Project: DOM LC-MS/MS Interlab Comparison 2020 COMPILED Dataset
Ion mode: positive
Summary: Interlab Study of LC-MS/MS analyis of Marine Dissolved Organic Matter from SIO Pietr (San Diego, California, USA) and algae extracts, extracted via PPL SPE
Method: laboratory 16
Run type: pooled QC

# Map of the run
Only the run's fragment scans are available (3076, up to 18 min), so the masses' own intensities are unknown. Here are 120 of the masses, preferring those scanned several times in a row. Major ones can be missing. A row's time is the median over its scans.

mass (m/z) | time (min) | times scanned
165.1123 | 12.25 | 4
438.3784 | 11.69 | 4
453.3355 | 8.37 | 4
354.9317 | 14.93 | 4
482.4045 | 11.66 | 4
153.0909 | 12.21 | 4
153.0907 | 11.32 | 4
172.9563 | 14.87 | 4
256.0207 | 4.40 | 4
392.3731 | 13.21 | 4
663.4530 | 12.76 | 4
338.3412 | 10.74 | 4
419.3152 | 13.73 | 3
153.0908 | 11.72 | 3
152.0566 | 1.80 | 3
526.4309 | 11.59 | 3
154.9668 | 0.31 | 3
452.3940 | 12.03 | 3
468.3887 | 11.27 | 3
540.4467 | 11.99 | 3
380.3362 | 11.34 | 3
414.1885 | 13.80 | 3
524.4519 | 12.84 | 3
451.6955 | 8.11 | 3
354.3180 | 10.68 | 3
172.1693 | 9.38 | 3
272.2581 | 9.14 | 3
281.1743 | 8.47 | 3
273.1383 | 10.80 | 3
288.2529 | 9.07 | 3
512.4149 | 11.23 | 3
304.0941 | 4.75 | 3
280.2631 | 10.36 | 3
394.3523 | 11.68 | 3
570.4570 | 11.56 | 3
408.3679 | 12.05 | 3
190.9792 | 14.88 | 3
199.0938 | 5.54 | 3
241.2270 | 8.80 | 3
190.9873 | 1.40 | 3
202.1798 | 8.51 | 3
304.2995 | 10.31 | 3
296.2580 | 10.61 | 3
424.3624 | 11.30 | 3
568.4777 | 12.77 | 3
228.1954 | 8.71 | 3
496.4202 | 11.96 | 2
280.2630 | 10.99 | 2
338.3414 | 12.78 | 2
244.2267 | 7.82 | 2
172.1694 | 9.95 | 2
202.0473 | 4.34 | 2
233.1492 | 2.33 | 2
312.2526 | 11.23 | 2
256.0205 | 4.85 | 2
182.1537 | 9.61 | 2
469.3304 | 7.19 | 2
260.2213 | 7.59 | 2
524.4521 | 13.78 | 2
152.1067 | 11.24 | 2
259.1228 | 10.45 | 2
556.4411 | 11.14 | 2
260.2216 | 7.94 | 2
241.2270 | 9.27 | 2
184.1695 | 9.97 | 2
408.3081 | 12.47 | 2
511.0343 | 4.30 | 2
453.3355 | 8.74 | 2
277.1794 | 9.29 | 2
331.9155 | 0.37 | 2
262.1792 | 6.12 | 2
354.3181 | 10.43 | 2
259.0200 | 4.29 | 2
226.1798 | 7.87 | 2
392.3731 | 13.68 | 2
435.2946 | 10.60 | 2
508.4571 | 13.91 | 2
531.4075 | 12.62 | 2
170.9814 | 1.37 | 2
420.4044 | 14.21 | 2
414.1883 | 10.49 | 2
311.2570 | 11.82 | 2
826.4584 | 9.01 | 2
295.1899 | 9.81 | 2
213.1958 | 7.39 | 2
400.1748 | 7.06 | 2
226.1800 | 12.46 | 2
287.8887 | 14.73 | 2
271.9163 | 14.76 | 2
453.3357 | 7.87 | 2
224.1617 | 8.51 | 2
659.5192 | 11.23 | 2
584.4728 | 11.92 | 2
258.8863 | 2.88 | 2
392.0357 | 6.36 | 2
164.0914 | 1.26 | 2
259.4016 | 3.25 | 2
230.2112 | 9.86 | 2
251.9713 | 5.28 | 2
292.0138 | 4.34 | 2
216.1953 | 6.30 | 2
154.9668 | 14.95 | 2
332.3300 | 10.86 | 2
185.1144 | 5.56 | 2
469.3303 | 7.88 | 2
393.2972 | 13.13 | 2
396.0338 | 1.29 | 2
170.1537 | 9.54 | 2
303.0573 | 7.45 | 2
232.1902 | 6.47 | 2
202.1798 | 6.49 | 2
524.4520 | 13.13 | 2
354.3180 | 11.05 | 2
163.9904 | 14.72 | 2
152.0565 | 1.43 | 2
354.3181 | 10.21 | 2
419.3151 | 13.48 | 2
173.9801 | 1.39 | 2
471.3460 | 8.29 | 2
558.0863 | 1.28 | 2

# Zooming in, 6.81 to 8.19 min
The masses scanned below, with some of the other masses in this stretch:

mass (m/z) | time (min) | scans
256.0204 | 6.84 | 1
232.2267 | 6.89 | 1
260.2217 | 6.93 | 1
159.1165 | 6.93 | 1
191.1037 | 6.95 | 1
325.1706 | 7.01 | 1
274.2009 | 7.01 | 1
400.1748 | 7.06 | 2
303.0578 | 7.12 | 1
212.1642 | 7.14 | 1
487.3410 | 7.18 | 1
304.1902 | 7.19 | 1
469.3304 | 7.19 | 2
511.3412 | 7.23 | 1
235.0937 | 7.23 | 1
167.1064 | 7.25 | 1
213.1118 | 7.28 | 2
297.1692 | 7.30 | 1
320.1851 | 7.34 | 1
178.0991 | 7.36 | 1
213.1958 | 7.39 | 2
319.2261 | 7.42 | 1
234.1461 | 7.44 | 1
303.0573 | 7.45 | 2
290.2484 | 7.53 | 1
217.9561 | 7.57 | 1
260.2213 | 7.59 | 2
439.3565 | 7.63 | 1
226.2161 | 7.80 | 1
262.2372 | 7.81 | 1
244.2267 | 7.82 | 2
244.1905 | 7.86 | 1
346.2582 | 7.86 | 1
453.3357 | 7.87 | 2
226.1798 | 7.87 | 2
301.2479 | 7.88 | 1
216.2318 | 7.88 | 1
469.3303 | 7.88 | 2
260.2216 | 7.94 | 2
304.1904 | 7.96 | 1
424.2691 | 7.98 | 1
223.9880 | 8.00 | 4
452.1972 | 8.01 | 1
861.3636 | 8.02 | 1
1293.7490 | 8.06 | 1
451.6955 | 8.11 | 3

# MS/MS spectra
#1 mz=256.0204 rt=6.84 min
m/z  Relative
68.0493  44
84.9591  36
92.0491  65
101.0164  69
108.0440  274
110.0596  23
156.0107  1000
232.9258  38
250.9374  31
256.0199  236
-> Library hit: Sulfathiazole; C9H9N3O2S2; [M+H]+; Nc1ccc(S(=O)(=O)Nc2nccs2)cc1.
Peaks:
- 92.0491: C6H6N+ from *c1ccc(N)cc1
- 101.0164: C3H5N2S+ loss of C6H5NO2S
- 108.0440: C6H6NO+ loss of C3H4N2OS2
- 156.0107: C6H6NO2S+ from *S(=O)(=O)c1ccc(N)cc1
- 256.0199: C9H10N3O2S2+ precursor

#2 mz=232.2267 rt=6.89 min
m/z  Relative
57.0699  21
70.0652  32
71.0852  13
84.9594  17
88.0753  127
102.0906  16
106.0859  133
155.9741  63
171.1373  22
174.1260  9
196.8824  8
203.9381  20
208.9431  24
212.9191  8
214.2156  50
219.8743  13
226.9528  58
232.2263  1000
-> The ion is C13H30NO2+.
Peaks:
- 57.0699: C4H9+ loss of C9H21NO2
- 71.0852: C5H11+ loss of C8H19NO2
- 214.2156: C13H28NO+ loss of H2O
- 232.2263: C13H30NO2+ precursor

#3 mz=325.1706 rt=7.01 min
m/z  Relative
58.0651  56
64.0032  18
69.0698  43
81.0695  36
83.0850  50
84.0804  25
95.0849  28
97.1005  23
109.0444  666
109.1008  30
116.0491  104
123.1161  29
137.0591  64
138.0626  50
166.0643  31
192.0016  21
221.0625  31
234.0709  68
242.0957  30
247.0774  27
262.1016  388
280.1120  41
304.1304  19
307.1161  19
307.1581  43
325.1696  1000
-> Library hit: Citalopram; C20H21FN2O; [M+H]+; CN(C)CCCC1(c2ccc(F)cc2)OCc2cc(C#N)ccc21.
Peaks:
- 58.0651: C3H8N+ dimethyliminium
- 84.0804: C5H10N+
- 109.0444: C7H6F+ fluorobenzyl
- 116.0491: C8H6N+
- 166.0643: C12H8N+ loss of C8H14FNO
- 262.1016: C18H13FN+
- 280.1120: C18H15FNO+ loss of C2H7N
- 325.1696: C20H22FN2O+ precursor

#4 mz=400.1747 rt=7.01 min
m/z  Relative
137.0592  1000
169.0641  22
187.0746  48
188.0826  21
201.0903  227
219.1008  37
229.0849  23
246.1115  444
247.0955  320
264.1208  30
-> Ion C22H26NO6+, likely [M+H]+ of C22H25NO6; structure open.
Peaks:
- 137.0592: C8H9O2+
- 187.0746: C12H11O2+
- 201.0903: C13H13O2+ loss of C9H13NO4
- 246.1115: C14H16NO3+ loss of C8H10O3
- 247.0955: C14H15O4+ loss of C8H11NO2

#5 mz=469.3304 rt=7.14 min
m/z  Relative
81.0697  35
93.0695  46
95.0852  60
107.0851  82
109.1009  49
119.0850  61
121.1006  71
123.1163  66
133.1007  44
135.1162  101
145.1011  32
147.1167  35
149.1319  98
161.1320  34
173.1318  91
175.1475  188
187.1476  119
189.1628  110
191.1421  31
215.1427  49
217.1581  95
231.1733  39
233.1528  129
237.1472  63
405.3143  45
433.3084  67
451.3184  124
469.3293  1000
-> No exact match. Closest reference: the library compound, C=C(C)C1CCC2(C(=O)O)CCC3(C)C(CCC4C5(C)CCC(=O)C(C)(C)C5C(O)CC43C)C12 ([M+H]+ 471.3469), shifted by -2.0157 (-H2). (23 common, 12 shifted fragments) Likely C30H44O4, observed as [M+H]+. The formula is firmer than the structure.
Peaks:
- 81.0697: C6H9+
- 93.0695: C7H9+
- 95.0852: C7H11+
- 107.0851: C8H11+
- 109.1009: C8H13+
- 119.0850: C9H11+
- 121.1006: C9H13+
- 123.1163: C9H15+
- 133.1007: C10H13+
- 135.1162: C10H15+
- 145.1011: C11H13+
- 147.1167: C11H15+
- 149.1319: C11H17+
- 161.1320: C12H17+
- 173.1318: C13H17+
- 175.1475: C13H19+
- 187.1476: C14H19+
- 189.1628: C14H21+
- 191.1421: C13H19O+
- 215.1427: C15H19O+
- 217.1581: C15H21O+
- 231.1733: C16H23O+
- 405.3143: C29H41O+ loss of CH2O2 + H2O
- 433.3084: C30H41O2+ loss of 2 H2O
- 451.3184: C30H43O3+ loss of H2O
- 469.3293: C30H45O4+ precursor

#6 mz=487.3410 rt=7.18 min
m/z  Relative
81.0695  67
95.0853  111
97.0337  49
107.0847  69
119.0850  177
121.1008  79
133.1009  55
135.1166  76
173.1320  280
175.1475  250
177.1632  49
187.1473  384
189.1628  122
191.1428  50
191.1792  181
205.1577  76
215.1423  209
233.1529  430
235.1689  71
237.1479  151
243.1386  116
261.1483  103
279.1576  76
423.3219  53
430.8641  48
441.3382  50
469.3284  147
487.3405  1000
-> The ion is C30H47O5+. Likely class: Prenol lipids.
Peaks:
- 81.0695: C6H9+
- 95.0853: C7H11+
- 107.0847: C8H11+
- 119.0850: C9H11+
- 121.1008: C9H13+
- 133.1009: C10H13+
- 135.1166: C10H15+
- 173.1320: C13H17+
- 175.1475: C13H19+
- 177.1632: C13H21+
- 187.1473: C14H19+
- 189.1628: C14H21+
- 191.1428: C13H19O+
- 191.1792: C14H23+
- 205.1577: C14H21O+
- 215.1423: C15H19O+
- 233.1529: C15H21O2+
- 235.1689: C15H23O2+
- 237.1479: C14H21O3+
- 261.1483: C16H21O3+
- 279.1576: C16H23O4+
- 487.3405: C30H47O5+ precursor

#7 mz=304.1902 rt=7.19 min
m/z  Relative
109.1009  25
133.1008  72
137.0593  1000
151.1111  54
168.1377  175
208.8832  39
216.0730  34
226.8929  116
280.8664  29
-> The ion is C18H26NO3+. Likely class: Phenols.
Peaks:
- 133.1008: C10H13+ loss of C8H13NO3
- 137.0593: C8H9O2+ loss of C10H17NO
- 151.1111: C10H15O+ loss of C8H11NO2
- 168.1377: C10H18NO+ loss of C8H8O2

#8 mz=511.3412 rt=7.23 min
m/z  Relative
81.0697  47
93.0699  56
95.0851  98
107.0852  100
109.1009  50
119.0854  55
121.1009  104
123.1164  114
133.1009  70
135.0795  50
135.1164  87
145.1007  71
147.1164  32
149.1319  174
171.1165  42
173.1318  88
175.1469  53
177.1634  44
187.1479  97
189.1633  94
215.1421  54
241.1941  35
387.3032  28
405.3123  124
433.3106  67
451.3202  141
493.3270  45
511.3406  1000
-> The ion is C32H47O5+.
Peaks:
- 81.0697: C6H9+
- 93.0699: C7H9+
- 95.0851: C7H11+
- 107.0852: C8H11+
- 109.1009: C8H13+
- 119.0854: C9H11+
- 121.1009: C9H13+
- 123.1164: C9H15+
- 133.1009: C10H13+
- 135.0795: C9H11O+
- 135.1164: C10H15+
- 145.1007: C11H13+
- 147.1164: C11H15+
- 149.1319: C11H17+
- 171.1165: C13H15+
- 173.1318: C13H17+
- 175.1469: C13H19+
- 177.1634: C13H21+
- 187.1479: C14H19+
- 189.1633: C14H21+
- 215.1421: C15H19O+
- 241.1941: C18H25+
- 387.3032: C29H39+ loss of C3H8O5
- 451.3202: C30H43O3+ loss of C2H4O2
- 511.3406: C32H47O5+ precursor

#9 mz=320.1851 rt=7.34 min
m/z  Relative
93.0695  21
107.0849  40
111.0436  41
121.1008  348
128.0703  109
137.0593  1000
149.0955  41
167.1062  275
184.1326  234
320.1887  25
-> The ion is C18H26NO4+. Likely class: Phenols.
Peaks:
- 107.0849: C8H11+
- 111.0436: C6H7O2+
- 121.1008: C9H13+ loss of C9H13NO4
- 128.0703: C6H10NO2+ loss of C12H16O2
- 137.0593: C8H9O2+ loss of C10H17NO2
- 149.0955: C10H13O+ loss of C8H13NO3
- 167.1062: C10H15O2+ loss of C8H11NO2
- 184.1326: C10H18NO2+ loss of C8H8O2

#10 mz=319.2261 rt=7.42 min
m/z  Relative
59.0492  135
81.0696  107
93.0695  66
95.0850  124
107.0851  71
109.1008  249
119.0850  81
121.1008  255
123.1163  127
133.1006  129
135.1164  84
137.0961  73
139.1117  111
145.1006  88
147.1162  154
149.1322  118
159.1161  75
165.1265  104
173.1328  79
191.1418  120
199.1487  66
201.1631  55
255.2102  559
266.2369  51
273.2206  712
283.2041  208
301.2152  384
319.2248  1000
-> Ion C20H31O3+, likely [M+H]+ of C20H30O3; structure open. Likely class: Prenol lipids.
Peaks:
- 59.0492: C3H7O+
- 81.0696: C6H9+
- 93.0695: C7H9+
- 95.0850: C7H11+
- 107.0851: C8H11+
- 109.1008: C8H13+
- 119.0850: C9H11+
- 121.1008: C9H13+ loss of C11H18O3
- 123.1163: C9H15+ loss of C11H16O3
- 133.1006: C10H13+ loss of C10H18O3
- 135.1164: C10H15+ loss of C10H16O3
- 137.0961: C9H13O+ loss of C11H18O2
- 139.1117: C9H15O+ loss of C11H16O2
- 145.1006: C11H13+ loss of C9H18O3
- 147.1162: C11H15+ loss of C9H16O3
- 149.1322: C11H17+ loss of C9H14O3
- 159.1161: C12H15+ loss of C8H16O3
- 165.1265: C11H17O+ loss of C9H14O2
- 173.1328: C13H17+ loss of C7H14O3
- 191.1418: C13H19O+ loss of C7H12O2
- 201.1631: C15H21+ loss of C5H10O3
- 255.2102: C19H27+ loss of CH2O2 + H2O
- 273.2206: C19H29O+ loss of CH2O2
- 283.2041: C20H27O+ loss of 2 H2O
- 301.2152: C20H29O2+ loss of H2O
- 319.2248: C20H31O3+ precursor
Possible structures (probability):
- Isosteviol, CC12CCC3C(CCC4C(C)(C(=O)O)CCCC34C)(CC1=O)C2 as [M+H]+ 23%
- Steviol, C=C1CC23CCC4C(C)(C(=O)O)CCCC4(C)C2CCC1(O)C3 as [M+H]+ 12%
- C=C1CCC2C(C)(C(=O)O)CCCC2(C)C1CCC(=CCO)CO as [M+H-H2O]+ 8%
- something else 57%

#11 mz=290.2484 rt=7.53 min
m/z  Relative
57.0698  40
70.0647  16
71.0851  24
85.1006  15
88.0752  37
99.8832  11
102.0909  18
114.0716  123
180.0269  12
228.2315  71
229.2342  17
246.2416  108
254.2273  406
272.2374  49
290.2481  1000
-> Mass differences fit H2O to 272.2374, 2 H2O to 254.2273. Formula: undetermined. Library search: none.

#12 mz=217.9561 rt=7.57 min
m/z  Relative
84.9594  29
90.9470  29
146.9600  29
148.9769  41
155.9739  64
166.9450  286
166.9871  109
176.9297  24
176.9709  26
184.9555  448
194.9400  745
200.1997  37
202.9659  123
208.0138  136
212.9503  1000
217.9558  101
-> Reads as inorganic or metal-containing ion.

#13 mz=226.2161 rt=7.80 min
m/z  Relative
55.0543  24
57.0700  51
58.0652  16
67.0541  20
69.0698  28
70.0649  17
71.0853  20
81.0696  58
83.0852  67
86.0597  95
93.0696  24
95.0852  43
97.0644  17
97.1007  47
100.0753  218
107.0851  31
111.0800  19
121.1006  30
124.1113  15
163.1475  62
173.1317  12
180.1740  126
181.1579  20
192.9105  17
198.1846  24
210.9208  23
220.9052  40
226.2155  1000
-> The ion is C14H28NO+.
Peaks:
- 55.0543: C4H7+ loss of C10H21NO
- 57.0700: C4H9+ loss of C10H19NO
- 58.0652: C3H8N+ loss of C11H20O
- 67.0541: C5H7+ loss of C9H21NO
- 69.0698: C5H9+ loss of C9H19NO
- 70.0649: C4H8N+ loss of C10H20O
- 71.0853: C5H11+ loss of C9H17NO
- 81.0696: C6H9+ loss of C8H19NO
- 83.0852: C6H11+ loss of C8H17NO
- 86.0597: C4H8NO+ loss of C10H20
- 93.0696: C7H9+
- 95.0852: C7H11+ loss of C7H17NO
- 97.0644: C6H9O+ loss of C8H19N
- 97.1007: C7H13+ loss of C7H15NO
- 100.0753: C5H10NO+ loss of C9H18
- 107.0851: C8H11+
- 111.0800: C7H11O+ loss of C7H17N
- 121.1006: C9H13+
- 124.1113: C8H14N+ loss of C6H14O
- 163.1475: C12H19+
- 180.1740: C12H22N+ loss of C2H6O
- 181.1579: C12H21O+ loss of C2H7N
- 198.1846: C12H24NO+ loss of C2H4
- 226.2155: C14H28NO+ precursor

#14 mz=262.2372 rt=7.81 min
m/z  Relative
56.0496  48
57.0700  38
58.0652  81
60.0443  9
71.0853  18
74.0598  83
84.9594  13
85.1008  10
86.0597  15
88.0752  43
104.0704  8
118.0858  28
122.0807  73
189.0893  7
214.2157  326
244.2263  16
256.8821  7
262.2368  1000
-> The ion is C14H32NO3+.
Peaks:
- 56.0496: C3H6N+
- 57.0700: C4H9+
- 58.0652: C3H8N+
- 71.0853: C5H11+ loss of C9H21NO3
- 74.0598: C3H8NO+ loss of C11H24O2
- 86.0597: C4H8NO+
- 88.0752: C4H10NO+ loss of C10H22O2
- 118.0858: C5H12NO2+ loss of C9H20O
- 122.0807: C4H12NO3+ loss of C10H20
- 214.2157: C13H28NO+ loss of CH4O2
- 244.2263: C14H30NO2+ loss of H2O
- 262.2368: C14H32NO3+ precursor

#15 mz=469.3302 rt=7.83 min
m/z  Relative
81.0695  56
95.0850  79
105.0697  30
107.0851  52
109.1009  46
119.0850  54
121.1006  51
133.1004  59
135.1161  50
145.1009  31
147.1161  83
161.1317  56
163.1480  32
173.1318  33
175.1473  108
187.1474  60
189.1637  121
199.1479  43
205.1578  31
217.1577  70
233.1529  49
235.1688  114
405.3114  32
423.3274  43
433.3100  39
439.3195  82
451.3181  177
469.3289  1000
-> The ion is C30H45O4+. Likely class: Prenol lipids.
Peaks:
- 81.0695: C6H9+
- 95.0850: C7H11+
- 105.0697: C8H9+
- 107.0851: C8H11+
- 109.1009: C8H13+
- 119.0850: C9H11+
- 121.1006: C9H13+
- 133.1004: C10H13+
- 135.1161: C10H15+
- 145.1009: C11H13+
- 147.1161: C11H15+
- 161.1317: C12H17+
- 163.1480: C12H19+
- 173.1318: C13H17+
- 175.1473: C13H19+
- 187.1474: C14H19+
- 189.1637: C14H21+
- 199.1479: C15H19+
- 205.1578: C14H21O+
- 217.1577: C15H21O+
- 233.1529: C15H21O2+
- 235.1688: C15H23O2+
- 433.3100: C30H41O2+ loss of 2 H2O
- 439.3195: C29H43O3+ loss of CH2O
- 451.3181: C30H43O3+ loss of H2O
- 469.3289: C30H45O4+ precursor

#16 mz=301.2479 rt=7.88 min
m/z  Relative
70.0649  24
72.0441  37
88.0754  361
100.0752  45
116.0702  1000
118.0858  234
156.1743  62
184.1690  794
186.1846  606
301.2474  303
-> The ion is C16H33N2O3+.
Peaks:
- 88.0754: C4H10NO+
- 100.0752: C5H10NO+
- 116.0702: C5H10NO2+ loss of C11H23NO
- 118.0858: C5H12NO2+ loss of C11H21NO
- 156.1743: C10H22N+ loss of C6H11NO3
- 184.1690: C11H22NO+ loss of C5H11NO2
- 186.1846: C11H24NO+ loss of C5H9NO2
- 301.2474: C16H33N2O3+ precursor

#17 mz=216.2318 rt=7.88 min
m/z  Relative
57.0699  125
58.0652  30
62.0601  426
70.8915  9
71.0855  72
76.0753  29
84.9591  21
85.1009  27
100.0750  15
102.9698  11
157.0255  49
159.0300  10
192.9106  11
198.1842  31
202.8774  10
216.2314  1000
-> Ion C13H30NO+, likely [M+H]+ of C13H29NO; structure open.
Peaks:
- 57.0699: C4H9+ loss of C9H21NO
- 58.0652: C3H8N+ loss of C10H22O
- 62.0601: C2H8NO+ loss of C11H22
- 71.0855: C5H11+ loss of C8H19NO
- 76.0753: C3H10NO+ loss of C10H20
- 85.1009: C6H13+ loss of C7H17NO
- 216.2314: C13H30NO+ precursor
Possible structures for C13H29NO [M+H]+ (probability):
- 2-(undecan-2-ylamino)ethanol, CCCCCCCCCC(C)NCCO 28%
- something else 72%

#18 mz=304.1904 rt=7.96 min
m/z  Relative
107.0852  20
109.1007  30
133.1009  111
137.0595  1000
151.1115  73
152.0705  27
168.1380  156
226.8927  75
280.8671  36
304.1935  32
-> The ion is C18H26NO3+. Likely class: Phenols.
Peaks:
- 133.1009: C10H13+ loss of C8H13NO3
- 137.0595: C8H9O2+ loss of C10H17NO
- 151.1115: C10H15O+ loss of C8H11NO2
- 168.1380: C10H18NO+ loss of C8H8O2
- 304.1935: C18H26NO3+ precursor

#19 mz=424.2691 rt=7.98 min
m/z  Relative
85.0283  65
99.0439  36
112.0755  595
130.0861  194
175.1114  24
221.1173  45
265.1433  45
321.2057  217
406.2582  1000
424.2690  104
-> Ion C23H38NO6+, likely [M+H]+ of C23H37NO6; structure open.
Peaks:
- 85.0283: C4H5O2+
- 112.0755: C6H10NO+
- 130.0861: C6H12NO2+
- 221.1173: C13H17O3+
- 265.1433: C15H21O4+ loss of C8H17NO2
- 321.2057: C19H29O4+ loss of C4H9NO2
- 406.2582: C23H36NO5+ loss of H2O
- 424.2690: C23H38NO6+ precursor

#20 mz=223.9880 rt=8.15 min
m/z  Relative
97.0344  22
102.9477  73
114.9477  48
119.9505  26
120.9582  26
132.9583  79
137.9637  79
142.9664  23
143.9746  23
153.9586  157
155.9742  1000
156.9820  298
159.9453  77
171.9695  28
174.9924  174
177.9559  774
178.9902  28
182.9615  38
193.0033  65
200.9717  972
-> Reads as inorganic or metal-containing ion.

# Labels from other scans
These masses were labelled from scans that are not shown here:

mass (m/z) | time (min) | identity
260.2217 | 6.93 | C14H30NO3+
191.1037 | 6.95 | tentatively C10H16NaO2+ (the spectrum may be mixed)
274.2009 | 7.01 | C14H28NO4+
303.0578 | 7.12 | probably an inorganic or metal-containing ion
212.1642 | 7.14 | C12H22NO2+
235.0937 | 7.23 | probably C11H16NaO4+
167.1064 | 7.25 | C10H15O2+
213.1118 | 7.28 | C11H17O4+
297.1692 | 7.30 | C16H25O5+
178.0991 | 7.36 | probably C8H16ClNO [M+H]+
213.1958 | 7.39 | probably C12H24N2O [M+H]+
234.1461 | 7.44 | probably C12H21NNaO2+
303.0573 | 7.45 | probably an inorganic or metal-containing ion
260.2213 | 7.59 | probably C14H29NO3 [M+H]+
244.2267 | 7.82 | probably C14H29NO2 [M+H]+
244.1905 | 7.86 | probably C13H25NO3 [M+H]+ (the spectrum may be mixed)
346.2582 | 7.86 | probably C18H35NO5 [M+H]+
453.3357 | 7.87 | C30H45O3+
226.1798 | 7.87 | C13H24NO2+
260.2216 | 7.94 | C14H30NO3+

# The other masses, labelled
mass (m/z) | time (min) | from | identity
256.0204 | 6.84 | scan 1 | putatively Sulfathiazole, C9H9N3O2S2 [M+H]+, often an added standard
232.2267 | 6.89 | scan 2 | C13H30NO2+
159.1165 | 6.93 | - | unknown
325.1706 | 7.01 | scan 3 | putatively Citalopram, C20H21FN2O [M+H]+
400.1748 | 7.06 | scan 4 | probably C22H25NO6 [M+H]+
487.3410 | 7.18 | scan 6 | C30H47O5+
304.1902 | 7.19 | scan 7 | C18H26NO3+
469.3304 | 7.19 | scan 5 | probably C30H44O4 [M+H]+
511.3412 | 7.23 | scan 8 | C32H47O5+
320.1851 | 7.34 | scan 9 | C18H26NO4+
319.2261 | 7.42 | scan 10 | probably C20H30O3 [M+H]+
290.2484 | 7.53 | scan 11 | unknown
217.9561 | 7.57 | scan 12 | probably an inorganic or metal-containing ion
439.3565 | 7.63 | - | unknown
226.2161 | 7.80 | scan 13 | C14H28NO+
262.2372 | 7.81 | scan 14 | C14H32NO3+
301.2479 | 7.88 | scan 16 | C16H33N2O3+
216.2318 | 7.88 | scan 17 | probably C13H29NO [M+H]+
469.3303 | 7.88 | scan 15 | C30H45O4+
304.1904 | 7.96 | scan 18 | C18H26NO3+
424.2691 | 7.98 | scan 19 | probably C23H37NO6 [M+H]+
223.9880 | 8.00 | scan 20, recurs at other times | probably an inorganic or metal-containing ion (perhaps background, or a peak's tail)
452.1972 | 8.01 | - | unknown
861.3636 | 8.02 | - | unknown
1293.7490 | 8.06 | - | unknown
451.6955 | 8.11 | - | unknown